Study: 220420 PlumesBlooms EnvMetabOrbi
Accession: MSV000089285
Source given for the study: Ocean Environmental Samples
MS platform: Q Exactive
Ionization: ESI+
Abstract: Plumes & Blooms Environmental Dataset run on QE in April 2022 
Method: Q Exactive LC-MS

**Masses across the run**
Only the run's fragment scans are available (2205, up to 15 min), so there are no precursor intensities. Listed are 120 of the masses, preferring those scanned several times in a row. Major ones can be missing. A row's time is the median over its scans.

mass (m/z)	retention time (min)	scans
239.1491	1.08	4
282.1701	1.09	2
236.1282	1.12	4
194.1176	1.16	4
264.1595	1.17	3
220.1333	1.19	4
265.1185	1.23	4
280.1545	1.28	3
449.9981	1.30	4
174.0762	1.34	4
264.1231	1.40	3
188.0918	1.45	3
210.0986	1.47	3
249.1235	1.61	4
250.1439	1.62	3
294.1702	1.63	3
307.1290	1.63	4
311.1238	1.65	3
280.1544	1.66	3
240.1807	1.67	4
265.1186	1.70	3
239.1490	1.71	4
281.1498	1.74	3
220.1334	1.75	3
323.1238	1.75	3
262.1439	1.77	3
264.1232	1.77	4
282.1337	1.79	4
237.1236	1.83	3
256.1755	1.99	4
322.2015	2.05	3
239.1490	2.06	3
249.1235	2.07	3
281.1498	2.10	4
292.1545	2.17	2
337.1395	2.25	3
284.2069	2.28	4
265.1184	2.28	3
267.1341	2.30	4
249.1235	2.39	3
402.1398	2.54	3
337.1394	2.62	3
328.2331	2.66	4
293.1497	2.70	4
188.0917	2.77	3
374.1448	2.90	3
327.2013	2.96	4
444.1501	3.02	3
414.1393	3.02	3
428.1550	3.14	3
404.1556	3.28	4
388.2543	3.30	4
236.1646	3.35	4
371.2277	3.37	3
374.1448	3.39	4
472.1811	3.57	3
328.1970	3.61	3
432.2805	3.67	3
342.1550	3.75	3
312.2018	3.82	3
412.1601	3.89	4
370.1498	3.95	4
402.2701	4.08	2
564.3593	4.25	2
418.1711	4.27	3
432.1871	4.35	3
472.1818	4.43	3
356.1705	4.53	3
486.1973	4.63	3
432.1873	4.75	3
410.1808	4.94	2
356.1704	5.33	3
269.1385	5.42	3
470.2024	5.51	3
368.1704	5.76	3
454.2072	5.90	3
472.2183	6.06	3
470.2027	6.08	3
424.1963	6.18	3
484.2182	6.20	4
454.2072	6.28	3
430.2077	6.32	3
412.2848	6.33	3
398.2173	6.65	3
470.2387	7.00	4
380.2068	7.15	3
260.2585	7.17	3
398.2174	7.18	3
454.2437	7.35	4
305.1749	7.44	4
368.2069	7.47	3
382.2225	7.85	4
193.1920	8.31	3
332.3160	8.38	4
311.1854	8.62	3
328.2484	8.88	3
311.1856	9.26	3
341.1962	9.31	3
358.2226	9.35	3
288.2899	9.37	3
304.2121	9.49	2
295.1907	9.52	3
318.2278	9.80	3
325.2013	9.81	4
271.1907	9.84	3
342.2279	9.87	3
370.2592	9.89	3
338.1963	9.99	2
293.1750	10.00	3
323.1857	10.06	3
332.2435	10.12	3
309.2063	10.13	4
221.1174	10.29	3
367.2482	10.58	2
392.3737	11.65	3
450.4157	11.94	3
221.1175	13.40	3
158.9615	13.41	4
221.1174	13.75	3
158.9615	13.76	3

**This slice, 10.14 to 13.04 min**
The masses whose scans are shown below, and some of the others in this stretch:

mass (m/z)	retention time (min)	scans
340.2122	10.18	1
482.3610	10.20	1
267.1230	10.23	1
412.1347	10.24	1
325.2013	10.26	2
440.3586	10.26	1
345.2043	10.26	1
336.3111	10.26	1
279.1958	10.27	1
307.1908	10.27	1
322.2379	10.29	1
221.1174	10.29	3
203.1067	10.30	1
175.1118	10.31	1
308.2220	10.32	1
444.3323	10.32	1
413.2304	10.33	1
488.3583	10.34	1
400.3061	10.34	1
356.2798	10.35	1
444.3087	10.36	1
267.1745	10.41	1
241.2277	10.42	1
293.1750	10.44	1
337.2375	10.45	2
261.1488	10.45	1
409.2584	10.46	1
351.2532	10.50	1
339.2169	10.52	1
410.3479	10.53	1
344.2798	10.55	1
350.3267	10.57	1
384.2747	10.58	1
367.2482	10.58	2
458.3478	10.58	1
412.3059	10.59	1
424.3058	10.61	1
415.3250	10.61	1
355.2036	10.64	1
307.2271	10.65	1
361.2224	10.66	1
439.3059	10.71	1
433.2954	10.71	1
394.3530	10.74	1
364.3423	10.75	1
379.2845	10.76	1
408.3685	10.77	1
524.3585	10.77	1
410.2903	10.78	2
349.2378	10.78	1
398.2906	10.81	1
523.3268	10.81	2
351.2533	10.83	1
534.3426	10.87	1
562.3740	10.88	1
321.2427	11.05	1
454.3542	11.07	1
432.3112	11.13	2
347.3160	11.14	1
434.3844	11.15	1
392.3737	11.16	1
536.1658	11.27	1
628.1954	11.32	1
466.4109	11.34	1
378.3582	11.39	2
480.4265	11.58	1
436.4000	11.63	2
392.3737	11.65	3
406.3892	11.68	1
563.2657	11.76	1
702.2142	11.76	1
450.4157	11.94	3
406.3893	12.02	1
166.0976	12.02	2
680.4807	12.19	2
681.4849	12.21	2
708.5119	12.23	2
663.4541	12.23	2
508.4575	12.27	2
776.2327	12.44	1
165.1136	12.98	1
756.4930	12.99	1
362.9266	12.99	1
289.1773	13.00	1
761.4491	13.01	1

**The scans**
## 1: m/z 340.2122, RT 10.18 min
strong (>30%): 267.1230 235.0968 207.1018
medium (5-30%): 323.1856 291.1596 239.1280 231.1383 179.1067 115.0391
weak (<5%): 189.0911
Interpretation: Tentative composition C18H30NO5+. Confidence 0.51.
Peak formulas, by exact mass:
115.0391: C5H7O3+
179.1067: C11H15O2+
207.1018: C12H15O3+
231.1383: C15H19O2+
239.1280: C13H19O4+
267.1230: C14H19O5+ loss of C4H11N
291.1596: C17H23O4+
323.1856: C18H27O5+ loss of NH3

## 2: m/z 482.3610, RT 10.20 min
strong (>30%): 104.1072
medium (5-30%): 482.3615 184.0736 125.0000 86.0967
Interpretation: Probably LPC O-16:0, C24H52NO6P, as [M+H]+. Confidence 0.84.
Peak formulas, by exact mass:
86.0967: C5H12N+
104.1072: C5H14NO+
125.0000: C2H6O4P+
184.0736: C5H15NO4P+
482.3615: precursor

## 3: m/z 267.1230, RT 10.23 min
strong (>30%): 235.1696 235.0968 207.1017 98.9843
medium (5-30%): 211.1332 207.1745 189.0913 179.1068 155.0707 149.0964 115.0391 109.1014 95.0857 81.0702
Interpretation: Likely formula C14H18O5 ([M+H]+, ion C14H19O5+). Confidence 0.87.
Peak formulas, by exact mass:
81.0702: C6H9+
95.0857: C7H11+
109.1014: C8H13+
115.0391: C5H7O3+
149.0964: C10H13O+
155.0707: C8H11O3+
179.1068: C11H15O2+ loss of C3H4O3
189.0913: C12H13O2+ loss of C2H6O3
207.1017: C12H15O3+ loss of C2H4O2
211.1332: C12H19O3+ loss of C2O2
235.0968: C13H15O4+ loss of CH4O

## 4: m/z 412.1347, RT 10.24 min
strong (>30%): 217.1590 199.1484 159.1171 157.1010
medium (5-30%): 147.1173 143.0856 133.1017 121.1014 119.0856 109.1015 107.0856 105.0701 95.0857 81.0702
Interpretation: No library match. Formula candidates: C17H22N3O9+, score 0.16. Low-mass fragments fit 159.1171 C12H15+, 157.1010 C12H13+, 147.1173 C11H15+, 143.0856 C11H11+, 133.1017 C10H13+, 121.1014 C9H13+, 119.0856 C9H11+, 109.1015 C8H13+, 107.0856 C8H11+, 105.0701 C8H9+, 95.0857 C7H11+, 81.0702 C6H9+.

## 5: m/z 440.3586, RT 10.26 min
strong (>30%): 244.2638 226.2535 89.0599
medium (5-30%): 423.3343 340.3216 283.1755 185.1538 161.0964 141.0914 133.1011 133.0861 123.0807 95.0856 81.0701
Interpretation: The ion is C22H50NO7+. Confidence 0.98. Class: Organooxygen compounds. A better scan would help confirm this.
Peak formulas, by exact mass:
81.0701: C6H9+
89.0599: C4H9O2+
95.0856: C7H11+
123.0807: C8H11O+
133.0861: C6H13O3+
133.1011: C10H13+
141.0914: C8H13O2+
161.0964: C11H13O+
185.1538: C11H21O2+
226.2535: C15H32N+
244.2638: C15H34NO+
283.1755: C12H27O7+
340.3216: C21H42NO2+

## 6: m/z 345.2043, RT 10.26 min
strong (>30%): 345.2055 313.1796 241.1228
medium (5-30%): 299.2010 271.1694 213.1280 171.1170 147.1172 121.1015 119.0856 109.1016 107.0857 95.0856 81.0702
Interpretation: Tentative composition C21H29O4+. Confidence 0.79.
Peak formulas, by exact mass:
81.0702: C6H9+
95.0856: C7H11+
107.0857: C8H11+
109.1016: C8H13+
119.0856: C9H11+
121.1015: C9H13+
147.1172: C11H15+
171.1170: C13H15+
213.1280: C15H17O+
241.1228: C16H17O2+
271.1694: C18H23O2+ loss of C3H6O2
299.2010: C20H27O2+ loss of CH2O2
313.1796: C20H25O3+ loss of CH4O
345.2055: precursor

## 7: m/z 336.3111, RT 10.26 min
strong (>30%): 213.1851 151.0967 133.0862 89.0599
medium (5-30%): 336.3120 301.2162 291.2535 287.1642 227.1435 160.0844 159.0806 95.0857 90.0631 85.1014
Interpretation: Likely Triethylene Glycol Monododecyl Ether, CCCCCCCCCCCCOCCOCCOCCO or a close isomer (C18H38O4, [M+NH4]+). Confidence 0.86.
Peak formulas, by exact mass:
85.1014: C6H13+
95.0857: C7H11+
151.0967: C6H15O4+
291.2535: C16H35O4+ loss of C2H7N
336.3120: precursor
Structure candidates for C18H38O4 [M+NH4]+, most likely first:
Triethylene Glycol Monododecyl Ether, CCCCCCCCCCCCOCCOCCOCCO 0.43
not listed 0.57

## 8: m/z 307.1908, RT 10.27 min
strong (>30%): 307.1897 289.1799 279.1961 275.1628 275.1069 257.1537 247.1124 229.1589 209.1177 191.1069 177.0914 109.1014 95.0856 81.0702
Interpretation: The ion is C18H27O4+. Confidence 1.00.
Peak formulas, by exact mass:
81.0702: C6H9+
95.0856: C7H11+
109.1014: C8H13+
177.0914: C11H13O2+
191.1069: C12H15O2+
209.1177: C12H17O3+ loss of C6H10O
229.1589: C16H21O+ loss of C2H6O3
257.1537: C17H21O2+
279.1961: C17H27O3+ loss of CO
289.1799: C18H25O3+ loss of H2O
307.1897: precursor

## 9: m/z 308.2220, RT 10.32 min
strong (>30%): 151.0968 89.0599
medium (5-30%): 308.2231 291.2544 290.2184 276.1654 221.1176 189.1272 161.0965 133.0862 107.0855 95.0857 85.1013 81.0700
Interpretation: Tentative composition C18H30NO3+. A better scan would help confirm this. Confidence 0.83.
Peak formulas, by exact mass:
81.0700: C6H9+
85.1013: C6H13+
95.0857: C7H11+
107.0855: C8H11+
161.0965: C11H13O+
189.1272: C13H17O+
221.1176: C13H17O3+ loss of C5H13N
308.2231: precursor

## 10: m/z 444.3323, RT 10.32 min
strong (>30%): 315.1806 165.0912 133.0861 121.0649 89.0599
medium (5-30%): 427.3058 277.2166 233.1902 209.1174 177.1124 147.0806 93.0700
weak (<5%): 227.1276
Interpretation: [M+NH4]+ of C24H42O6, probably CC(C)(C)CC(C)(C)c1ccc(OCCOCCOCCOCCOCCO)cc1. Confidence 0.76. Class: Benzene and substituted derivatives.
Peak formulas, by exact mass:
93.0700: C7H9+
121.0649: C8H9O+
147.0806: C10H11O+
165.0912: C10H13O2+
209.1174: C12H17O3+
227.1276: C12H19O4+
233.1902: C16H25O+ from *CCOc1ccc(C(C)(C)CC(C)(C)C)cc1
315.1806: C16H27O6+ from *c1ccc(OCCOCCOCCOCCOCCO)cc1
427.3058: C24H43O6+ loss of NH3
Structure candidates for C24H42O6 [M+NH4]+, most likely first:
CC(C)(C)CC(C)(C)c1ccc(OCCOCCOCCOCCOCCO)cc1 0.76
not listed 0.24

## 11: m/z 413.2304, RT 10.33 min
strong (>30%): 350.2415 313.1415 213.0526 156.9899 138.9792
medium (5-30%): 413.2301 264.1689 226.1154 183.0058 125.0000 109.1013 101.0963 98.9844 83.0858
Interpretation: Likely formula C18H37O8P ([M+H]+, ion C18H38O8P+). A better scan would help confirm this. Confidence 0.89.
Peak formulas, by exact mass:
83.0858: C6H11+
98.9844: H4O4P+
101.0963: C6H13O+
109.1013: C8H13+
125.0000: C2H6O4P+
138.9792: C2H4O5P+
156.9899: C2H6O6P+
183.0058: C4H8O6P+
213.0526: C6H14O6P+
313.1415: C12H26O7P+
413.2301: precursor
Structure candidates for C18H37O8P [M+H]+, most likely first:
CCCCOCCOP(=O)(OCCOCCCC)OCC(=O)OCCCC (in silico) 0.14
not listed 0.86

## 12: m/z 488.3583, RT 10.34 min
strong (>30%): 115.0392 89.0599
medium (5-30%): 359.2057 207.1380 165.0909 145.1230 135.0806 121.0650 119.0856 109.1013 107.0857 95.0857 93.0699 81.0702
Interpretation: Tentative composition C26H50NO7+. Confidence 0.57.
Peak formulas, by exact mass:
81.0702: C6H9+
93.0699: C7H9+
95.0857: C7H11+
107.0857: C8H11+
109.1013: C8H13+
115.0392: C5H7O3+
119.0856: C9H11+
121.0650: C8H9O+
135.0806: C9H11O+
145.1230: C8H17O2+
165.0909: C10H13O2+
207.1380: C13H19O2+

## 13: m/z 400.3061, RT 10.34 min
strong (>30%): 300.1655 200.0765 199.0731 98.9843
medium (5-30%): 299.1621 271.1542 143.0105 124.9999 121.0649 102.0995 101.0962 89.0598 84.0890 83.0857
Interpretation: Likely formula C22H38O5 ([M+NH4]+, ion C22H42NO5+). Some main peaks are unassigned, so the spectrum may be mixed.

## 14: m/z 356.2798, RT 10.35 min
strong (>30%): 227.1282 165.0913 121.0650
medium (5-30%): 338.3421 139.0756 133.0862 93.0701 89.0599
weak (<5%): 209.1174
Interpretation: Tentatively CC(C)(C)CC(C)(C)c1ccc(OCCOCCOCCO)cc1 (C20H34O4, [M+NH4]+). Confidence 0.63.
Peak formulas, by exact mass:
93.0701: C7H9+
121.0650: C8H9O+
139.0756: C8H11O2+
165.0913: C10H13O2+
227.1282: C12H19O4+
Structure candidates for C20H34O4 [M+NH4]+, most likely first:
CC(C)(C)CC(C)(C)c1ccc(OCCOCCOCCO)cc1 0.63
CCCCCC(C)(C)c1ccc(OCCOCCOCCO)cc1 0.06
not listed 0.31

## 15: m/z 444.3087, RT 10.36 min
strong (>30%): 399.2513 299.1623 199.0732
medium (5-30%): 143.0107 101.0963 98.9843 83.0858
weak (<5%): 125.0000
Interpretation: Likely formula C20H43O7P ([M+NH4]+, ion C20H47NO7P+). Confidence 0.85.
Peak formulas, by exact mass:
83.0858: C6H11+
98.9843: H4O4P+
101.0963: C6H13O+
125.0000: C2H6O4P+
143.0107: C2H8O5P+
199.0732: C6H16O5P+
299.1623: C12H28O6P+
399.2513: C18H40O7P+ loss of C2H7N
Structure candidates for C20H43O7P [M+NH4]+, most likely first:
CCCCCCOCCOP(=O)(OCCOCCCC)OCCOCCCC (in silico) 0.10
not listed 0.90

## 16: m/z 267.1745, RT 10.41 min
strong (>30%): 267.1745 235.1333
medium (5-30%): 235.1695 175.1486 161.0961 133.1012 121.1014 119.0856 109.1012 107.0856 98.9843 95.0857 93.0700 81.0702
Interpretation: Tentative composition C19H23O+. Confidence 0.89.
Peak formulas, by exact mass:
81.0702: C6H9+
93.0700: C7H9+
95.0857: C7H11+
107.0856: C8H11+
109.1012: C8H13+
119.0856: C9H11+
121.1014: C9H13+
133.1012: C10H13+
161.0961: C11H13O+
175.1486: C13H19+ loss of C6H4O
267.1745: precursor

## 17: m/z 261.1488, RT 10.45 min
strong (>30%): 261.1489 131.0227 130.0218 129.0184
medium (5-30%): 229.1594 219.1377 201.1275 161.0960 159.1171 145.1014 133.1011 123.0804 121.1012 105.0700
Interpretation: Tentative composition C16H21O3+. Confidence 0.57.
Peak formulas, by exact mass:
105.0700: C8H9+
121.1012: C9H13+
123.0804: C8H11O+
133.1011: C10H13+
145.1014: C11H13+
159.1171: C12H15+
161.0960: C11H13O+
201.1275: C14H17O+ loss of C2H4O2
219.1377: C14H19O2+ loss of C2H2O
261.1489: precursor

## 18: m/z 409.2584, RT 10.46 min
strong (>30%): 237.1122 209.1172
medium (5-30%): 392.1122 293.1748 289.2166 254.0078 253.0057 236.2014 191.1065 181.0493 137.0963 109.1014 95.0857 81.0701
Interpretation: Likely formula C23H36O6 ([M+H]+, ion C23H37O6+). Confidence 0.83.
Peak formulas, by exact mass:
81.0701: C6H9+
95.0857: C7H11+
109.1014: C8H13+
137.0963: C9H13O+
181.0493: C9H9O4+
191.1065: C12H15O2+
209.1172: C12H17O3+
237.1122: C13H17O4+
289.2166: C19H29O2+
293.1748: C17H25O4+

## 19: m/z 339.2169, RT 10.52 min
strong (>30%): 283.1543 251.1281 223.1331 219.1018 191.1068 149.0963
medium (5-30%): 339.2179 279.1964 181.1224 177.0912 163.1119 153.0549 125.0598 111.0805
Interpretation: Likely formula C19H30O5 ([M+H]+, ion C19H31O5+). Confidence 0.85.
Peak formulas, by exact mass:
111.0805: C7H11O+
125.0598: C7H9O2+
149.0963: C10H13O+
153.0549: C8H9O3+
163.1119: C11H15O+
177.0912: C11H13O2+
181.1224: C11H17O2+
191.1068: C12H15O2+
223.1331: C13H19O3+
251.1281: C14H19O4+ loss of C5H12O
279.1964: C17H27O3+ loss of C2H4O2
283.1543: C15H23O5+ loss of C4H8
339.2179: precursor

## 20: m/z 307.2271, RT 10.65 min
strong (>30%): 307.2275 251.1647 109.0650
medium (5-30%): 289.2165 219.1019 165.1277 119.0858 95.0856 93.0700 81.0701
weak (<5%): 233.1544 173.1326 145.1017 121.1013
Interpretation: The ion is C19H31O3+. Confidence 1.00.
Peak formulas, by exact mass:
81.0701: C6H9+
93.0700: C7H9+
95.0856: C7H11+
109.0650: C7H9O+
119.0858: C9H11+
121.1013: C9H13+
145.1017: C11H13+
165.1277: C11H17O+
173.1326: C13H17+
233.1544: C15H21O2+ loss of C4H10O
251.1647: C15H23O3+ loss of C4H8
289.2165: C19H29O2+ loss of H2O
307.2275: precursor

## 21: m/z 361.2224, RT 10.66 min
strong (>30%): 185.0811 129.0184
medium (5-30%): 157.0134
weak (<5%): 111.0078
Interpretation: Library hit: Tributyl citrate; C18H32O7; [M+H]+; O(CCCC)C(=O)C(O)(CC(=O)OCCCC)CC(=O)OCCCC.
Peak formulas, by exact mass:
111.0078: C5H3O3+
129.0184: C5H5O4+
157.0134: C6H5O5+
185.0811: C9H13O4+

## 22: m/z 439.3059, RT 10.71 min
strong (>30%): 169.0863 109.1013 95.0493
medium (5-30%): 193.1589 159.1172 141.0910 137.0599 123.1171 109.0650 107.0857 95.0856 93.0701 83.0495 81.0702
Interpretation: The ion is C25H43O6+. Confidence 0.99.
Peak formulas, by exact mass:
81.0702: C6H9+
83.0495: C5H7O+
93.0701: C7H9+
95.0493: C6H7O+
95.0856: C7H11+
107.0857: C8H11+
109.0650: C7H9O+
109.1013: C8H13+
123.1171: C9H15+
137.0599: C8H9O2+
141.0910: C8H13O2+
159.1172: C12H15+
169.0863: C9H13O3+
193.1589: C13H21O+

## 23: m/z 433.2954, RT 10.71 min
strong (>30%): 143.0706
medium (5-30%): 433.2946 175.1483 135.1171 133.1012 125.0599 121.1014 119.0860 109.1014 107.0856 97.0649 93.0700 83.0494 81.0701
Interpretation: The ion is C26H41O5+. Confidence 1.00.
Peak formulas, by exact mass:
81.0701: C6H9+
83.0494: C5H7O+
93.0700: C7H9+
97.0649: C6H9O+
107.0856: C8H11+
109.1014: C8H13+
119.0860: C9H11+
121.1014: C9H13+
125.0599: C7H9O2+
133.1012: C10H13+
135.1171: C10H15+
143.0706: C7H11O3+
175.1483: C13H19+
433.2946: precursor

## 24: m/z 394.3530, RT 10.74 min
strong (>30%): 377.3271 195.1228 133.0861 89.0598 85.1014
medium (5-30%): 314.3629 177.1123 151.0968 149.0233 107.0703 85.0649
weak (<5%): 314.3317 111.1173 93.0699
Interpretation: Likely formula C21H44O5 ([M+NH4]+, ion C21H48NO5+). Confidence 0.93. Class: Organooxygen compounds.
Peak formulas, by exact mass:
85.0649: C5H9O+
85.1014: C6H13+
93.0699: C7H9+
107.0703: C4H11O3+
111.1173: C8H15+
151.0968: C6H15O4+
195.1228: C8H19O5+
377.3271: C21H45O5+ loss of NH3
Structure candidates for C21H44O5 [M+NH4]+, most likely first:
2-[2-[2-(2-tridecoxyethoxy)ethoxy]ethoxy]ethanol, CCCCCCCCCCCCCOCCOCCOCCOCCO 0.13
2-[2-[2-(2-tridecan-7-yloxyethoxy)ethoxy]ethoxy]ethanol, CCCCCCC(CCCCCC)OCCOCCOCCOCCO 0.06
CCCCCCCCCCCC(C)OCCOCCOCCOCCO (in silico) 0.04
not listed 0.77

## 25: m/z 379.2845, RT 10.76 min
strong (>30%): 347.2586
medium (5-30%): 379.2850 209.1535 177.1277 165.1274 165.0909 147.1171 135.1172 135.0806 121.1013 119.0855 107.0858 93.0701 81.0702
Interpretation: The ion is C23H39O4+. Confidence 0.99.
Peak formulas, by exact mass:
81.0702: C6H9+
93.0701: C7H9+
107.0858: C8H11+
119.0855: C9H11+
121.1013: C9H13+
135.0806: C9H11O+
135.1172: C10H15+
147.1171: C11H15+
165.0909: C10H13O2+
165.1274: C11H17O+
177.1277: C12H17O+
209.1535: C13H21O2+
347.2586: C22H35O3+ loss of CH4O
379.2850: precursor

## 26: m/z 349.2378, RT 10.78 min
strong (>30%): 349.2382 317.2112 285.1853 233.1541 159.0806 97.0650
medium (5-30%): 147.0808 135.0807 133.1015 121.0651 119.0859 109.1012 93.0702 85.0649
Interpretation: The ion is C21H33O4+. Confidence 1.00.
Peak formulas, by exact mass:
85.0649: C5H9O+
93.0702: C7H9+
97.0650: C6H9O+
109.1012: C8H13+
119.0859: C9H11+
121.0651: C8H9O+
133.1015: C10H13+
135.0807: C9H11O+
147.0808: C10H11O+
159.0806: C11H11O+
233.1541: C15H21O2+
285.1853: C19H25O2+
317.2112: C20H29O3+ loss of CH4O
349.2382: precursor

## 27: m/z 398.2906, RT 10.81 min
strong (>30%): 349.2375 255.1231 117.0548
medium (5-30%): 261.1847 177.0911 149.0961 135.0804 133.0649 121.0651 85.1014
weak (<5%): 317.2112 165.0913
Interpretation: Likely formula C22H36O5 ([M+NH4]+, ion C22H40NO5+). Confidence 0.95.
Peak formulas, by exact mass:
85.1014: C6H13+
117.0548: C5H9O3+
121.0651: C8H9O+
133.0649: C9H9O+
135.0804: C9H11O+
149.0961: C10H13O+
165.0913: C10H13O2+
177.0911: C11H13O2+
255.1231: C13H19O5+
317.2112: C20H29O3+
349.2375: C21H33O4+

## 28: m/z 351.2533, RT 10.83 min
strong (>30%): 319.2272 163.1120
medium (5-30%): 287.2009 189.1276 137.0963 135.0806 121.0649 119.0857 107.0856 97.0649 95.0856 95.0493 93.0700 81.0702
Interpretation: Likely formula C21H34O4 ([M+H]+, ion C21H35O4+). Confidence 0.94.
Peak formulas, by exact mass:
81.0702: C6H9+
93.0700: C7H9+
95.0493: C6H7O+
95.0856: C7H11+
97.0649: C6H9O+
107.0856: C8H11+
119.0857: C9H11+
121.0649: C8H9O+
135.0806: C9H11O+
137.0963: C9H13O+
163.1120: C11H15O+
189.1276: C13H17O+
287.2009: C19H27O2+
319.2272: C20H31O3+ loss of CH4O

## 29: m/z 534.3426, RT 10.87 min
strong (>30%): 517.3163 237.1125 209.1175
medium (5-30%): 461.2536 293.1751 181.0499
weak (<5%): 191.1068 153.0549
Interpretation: Likely formula C30H44O7 ([M+NH4]+, ion C30H48NO7+). Confidence 0.93.
Peak formulas, by exact mass:
153.0549: C8H9O3+
181.0499: C9H9O4+
191.1068: C12H15O2+
209.1175: C12H17O3+
237.1125: C13H17O4+
293.1751: C17H25O4+
461.2536: C26H37O7+ loss of C4H11N
517.3163: C30H45O7+ loss of NH3

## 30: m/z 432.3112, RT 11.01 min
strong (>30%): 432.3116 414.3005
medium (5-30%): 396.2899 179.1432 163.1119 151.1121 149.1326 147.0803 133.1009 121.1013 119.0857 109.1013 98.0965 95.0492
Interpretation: The ion is C26H42NO4+. Confidence 1.00.
Peak formulas, by exact mass:
95.0492: C6H7O+
98.0965: C6H12N+
109.1013: C8H13+
119.0857: C9H11+
121.1013: C9H13+
133.1009: C10H13+
147.0803: C10H11O+
149.1326: C11H17+
151.1121: C10H15O+
163.1119: C11H15O+
179.1432: C12H19O+
396.2899: C26H38NO2+ loss of 2 H2O
414.3005: C26H40NO3+ loss of H2O
432.3116: precursor

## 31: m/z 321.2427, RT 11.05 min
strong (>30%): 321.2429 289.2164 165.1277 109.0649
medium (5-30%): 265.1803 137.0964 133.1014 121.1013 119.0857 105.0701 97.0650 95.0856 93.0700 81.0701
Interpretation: Likely formula C20H32O3 ([M+H]+, ion C20H33O3+). Confidence 0.84.
Peak formulas, by exact mass:
81.0701: C6H9+
93.0700: C7H9+
95.0856: C7H11+
97.0650: C6H9O+
105.0701: C8H9+
109.0649: C7H9O+
119.0857: C9H11+
121.1013: C9H13+
133.1014: C10H13+
137.0964: C9H13O+
165.1277: C11H17O+
265.1803: C16H25O3+ loss of C4H8
289.2164: C19H29O2+ loss of CH4O
321.2429: precursor

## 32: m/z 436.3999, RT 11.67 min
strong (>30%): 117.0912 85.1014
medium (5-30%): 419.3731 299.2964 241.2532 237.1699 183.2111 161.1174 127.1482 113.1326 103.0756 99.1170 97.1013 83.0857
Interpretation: Likely formula C24H50O5 ([M+NH4]+, ion C24H54NO5+). Confidence 0.98.
Peak formulas, by exact mass:
83.0857: C6H11+
85.1014: C6H13+
97.1013: C7H13+
99.1170: C7H15+
103.0756: C5H11O2+
113.1326: C8H17+
117.0912: C6H13O2+
127.1482: C9H19+
161.1174: C8H17O3+
183.2111: C13H27+
237.1699: C11H25O5+
419.3731: C24H51O5+ loss of NH3
Structure candidates for C24H50O5 [M+NH4]+, most likely first:
CCCCCCCCCCCCCOCC(C)OCC(C)OCC(C)OCCO (in silico) 0.07
CCCCCCCCCCCCCOCC(C)OCC(C)OCCOCCOC (in silico) 0.06
not listed 0.87

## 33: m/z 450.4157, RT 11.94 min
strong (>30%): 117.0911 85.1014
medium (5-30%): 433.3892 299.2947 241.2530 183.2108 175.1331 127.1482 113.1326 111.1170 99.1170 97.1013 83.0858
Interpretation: Likely formula C25H52O5 ([M+NH4]+, ion C25H56NO5+). Confidence 0.97.
Peak formulas, by exact mass:
83.0858: C6H11+
85.1014: C6H13+
97.1013: C7H13+
99.1170: C7H15+
111.1170: C8H15+
113.1326: C8H17+
117.0911: C6H13O2+
127.1482: C9H19+
175.1331: C9H19O3+
183.2108: C13H27+
241.2530: C16H33O+
433.3892: C25H53O5+ loss of NH3
Structure candidates for C25H52O5 [M+NH4]+, most likely first:
CCCCCCCCCCCCCOCC(C)OCC(C)OCC(C)OCC(C)O (in silico) 0.17
CC(C)CCCCCCCCCCOCC(C)OCC(C)OCC(C)OCC(C)O (in silico) 0.03
not listed 0.80

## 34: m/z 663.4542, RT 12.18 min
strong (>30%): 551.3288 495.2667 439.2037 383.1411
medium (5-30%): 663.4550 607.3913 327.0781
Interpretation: Tris(2,4-di-tert-butylphenyl)phosphate, C42H63O4P, [M+H]+, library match (level 2). SMILES CC(C)(C)c1ccc(OP(=O)(Oc2ccc(C(C)(C)C)cc2C(C)(C)C)Oc2ccc(C(C)(C)C)cc2C(C)(C)C)c(C(C)(C)C)c1 Regioisomers cannot be ruled out by MS2.
Peak formulas, by exact mass:
383.1411: C22H24O4P+
439.2037: C26H32O4P+
495.2667: C30H40O4P+
551.3288: C34H48O4P+
607.3913: C38H56O4P+ loss of C4H8
663.4550: precursor

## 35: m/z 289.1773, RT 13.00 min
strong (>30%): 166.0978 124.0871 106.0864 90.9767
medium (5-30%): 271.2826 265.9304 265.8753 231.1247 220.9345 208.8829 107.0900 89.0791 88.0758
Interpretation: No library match. Formula: undetermined. Low-mass fragments fit 166.0978 C8H12N3O+, 124.0871 C6H10N3+, 106.0864 C4H12NO2+, 88.0758 C4H10NO+.

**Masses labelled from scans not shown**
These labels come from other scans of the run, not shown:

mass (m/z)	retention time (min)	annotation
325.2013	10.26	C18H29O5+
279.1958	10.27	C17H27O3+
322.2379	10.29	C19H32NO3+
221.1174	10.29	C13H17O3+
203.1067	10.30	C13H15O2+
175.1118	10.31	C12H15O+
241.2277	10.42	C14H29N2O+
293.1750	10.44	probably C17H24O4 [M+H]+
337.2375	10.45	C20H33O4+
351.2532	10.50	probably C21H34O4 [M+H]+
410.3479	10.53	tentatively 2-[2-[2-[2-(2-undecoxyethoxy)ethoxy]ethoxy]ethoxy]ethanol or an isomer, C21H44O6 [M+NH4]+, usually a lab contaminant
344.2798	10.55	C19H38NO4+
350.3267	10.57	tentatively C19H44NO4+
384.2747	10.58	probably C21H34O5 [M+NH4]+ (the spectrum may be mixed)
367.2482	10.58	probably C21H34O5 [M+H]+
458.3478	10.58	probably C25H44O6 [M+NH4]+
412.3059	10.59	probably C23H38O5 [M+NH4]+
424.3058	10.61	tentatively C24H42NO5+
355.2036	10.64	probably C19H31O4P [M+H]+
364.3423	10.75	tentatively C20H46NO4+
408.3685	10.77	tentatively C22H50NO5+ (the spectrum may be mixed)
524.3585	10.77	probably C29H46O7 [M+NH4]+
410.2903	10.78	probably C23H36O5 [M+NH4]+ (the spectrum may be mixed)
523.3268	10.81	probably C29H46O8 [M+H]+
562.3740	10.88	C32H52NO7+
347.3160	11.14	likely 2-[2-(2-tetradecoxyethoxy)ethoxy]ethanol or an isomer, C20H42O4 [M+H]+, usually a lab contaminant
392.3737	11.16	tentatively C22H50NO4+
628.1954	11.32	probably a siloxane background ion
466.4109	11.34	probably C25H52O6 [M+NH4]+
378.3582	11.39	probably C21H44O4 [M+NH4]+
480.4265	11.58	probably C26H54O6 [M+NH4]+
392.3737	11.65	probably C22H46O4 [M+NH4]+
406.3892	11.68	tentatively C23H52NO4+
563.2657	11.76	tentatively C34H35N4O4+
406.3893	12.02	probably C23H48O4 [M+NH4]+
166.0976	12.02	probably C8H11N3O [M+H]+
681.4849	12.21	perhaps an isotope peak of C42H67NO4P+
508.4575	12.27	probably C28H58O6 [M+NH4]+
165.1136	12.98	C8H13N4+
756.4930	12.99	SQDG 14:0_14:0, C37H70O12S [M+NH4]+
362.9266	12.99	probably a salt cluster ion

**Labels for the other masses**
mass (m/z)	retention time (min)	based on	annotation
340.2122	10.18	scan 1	tentatively C18H30NO5+
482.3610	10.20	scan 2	likely LPC O-16:0, C24H52NO6P [M+H]+
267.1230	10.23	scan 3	probably C14H18O5 [M+H]+
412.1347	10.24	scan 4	no label
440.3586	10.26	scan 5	probably C22H50NO7+
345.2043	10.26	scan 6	tentatively C21H29O4+
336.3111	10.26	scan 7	likely Triethylene Glycol Monododecyl Ether or an isomer, C18H38O4 [M+NH4]+, usually a lab contaminant
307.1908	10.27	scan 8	C18H27O4+
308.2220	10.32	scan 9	tentatively C18H30NO3+
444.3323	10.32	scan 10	likely CC(C)(C)CC(C)(C)c1ccc(OCCOCCOCCOCCOCCO)cc1, C24H42O6 [M+NH4]+, usually a lab contaminant
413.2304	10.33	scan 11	probably C18H37O8P [M+H]+
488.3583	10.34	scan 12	tentatively C26H50NO7+
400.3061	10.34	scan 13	probably C22H38O5 [M+NH4]+ (the spectrum may be mixed)
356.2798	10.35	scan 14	tentatively CC(C)(C)CC(C)(C)c1ccc(OCCOCCOCCO)cc1, C20H34O4 [M+NH4]+, usually a lab contaminant
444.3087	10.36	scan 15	probably C20H43O7P [M+NH4]+
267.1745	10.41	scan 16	tentatively C19H23O+
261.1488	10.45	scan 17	tentatively C16H21O3+
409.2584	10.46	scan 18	probably C23H36O6 [M+H]+
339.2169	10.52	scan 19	probably C19H30O5 [M+H]+
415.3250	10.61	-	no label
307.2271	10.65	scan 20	C19H31O3+
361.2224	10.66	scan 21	putatively Tributyl citrate, C18H32O7 [M+H]+, usually a lab contaminant
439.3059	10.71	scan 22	C25H43O6+
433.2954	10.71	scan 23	C26H41O5+
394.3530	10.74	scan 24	probably C21H44O5 [M+NH4]+
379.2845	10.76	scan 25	C23H39O4+
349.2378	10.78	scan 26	C21H33O4+
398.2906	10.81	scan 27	probably C22H36O5 [M+NH4]+
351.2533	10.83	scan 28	probably C21H34O4 [M+H]+
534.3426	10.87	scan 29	probably C30H44O7 [M+NH4]+
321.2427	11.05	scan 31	probably C20H32O3 [M+H]+
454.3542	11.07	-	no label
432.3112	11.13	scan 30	C26H42NO4+
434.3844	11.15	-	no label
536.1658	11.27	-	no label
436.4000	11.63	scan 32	probably C24H50O5 [M+NH4]+
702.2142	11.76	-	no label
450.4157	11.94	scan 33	probably C25H52O5 [M+NH4]+
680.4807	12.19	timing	probably [M+NH4]+ of the molecule that gives 663.4541 (putatively Tris(2,4-di-tert-butylphenyl)phosphate), usually a lab contaminant
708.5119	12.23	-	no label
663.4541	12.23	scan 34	putatively Tris(2,4-di-tert-butylphenyl)phosphate, C42H63O4P [M+H]+, usually a lab contaminant
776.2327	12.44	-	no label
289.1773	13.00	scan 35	no label
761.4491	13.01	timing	probably [M+Na]+ of the molecule that gives 756.4930 (SQDG 14:0_14:0)

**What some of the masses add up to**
- At 12.23 min, 2 masses probably come from one molecule, putatively Tris(2,4-di-tert-butylphenyl)phosphate (C42H63O4P), usually a lab contaminant: 663.4541 [M+H]+ and 680.4807 [M+NH4]+.
- At 12.99 min, 2 masses probably come from one molecule, SQDG 14:0_14:0 (C37H70O12S): 756.4930 [M+NH4]+ and 761.4491 [M+Na]+.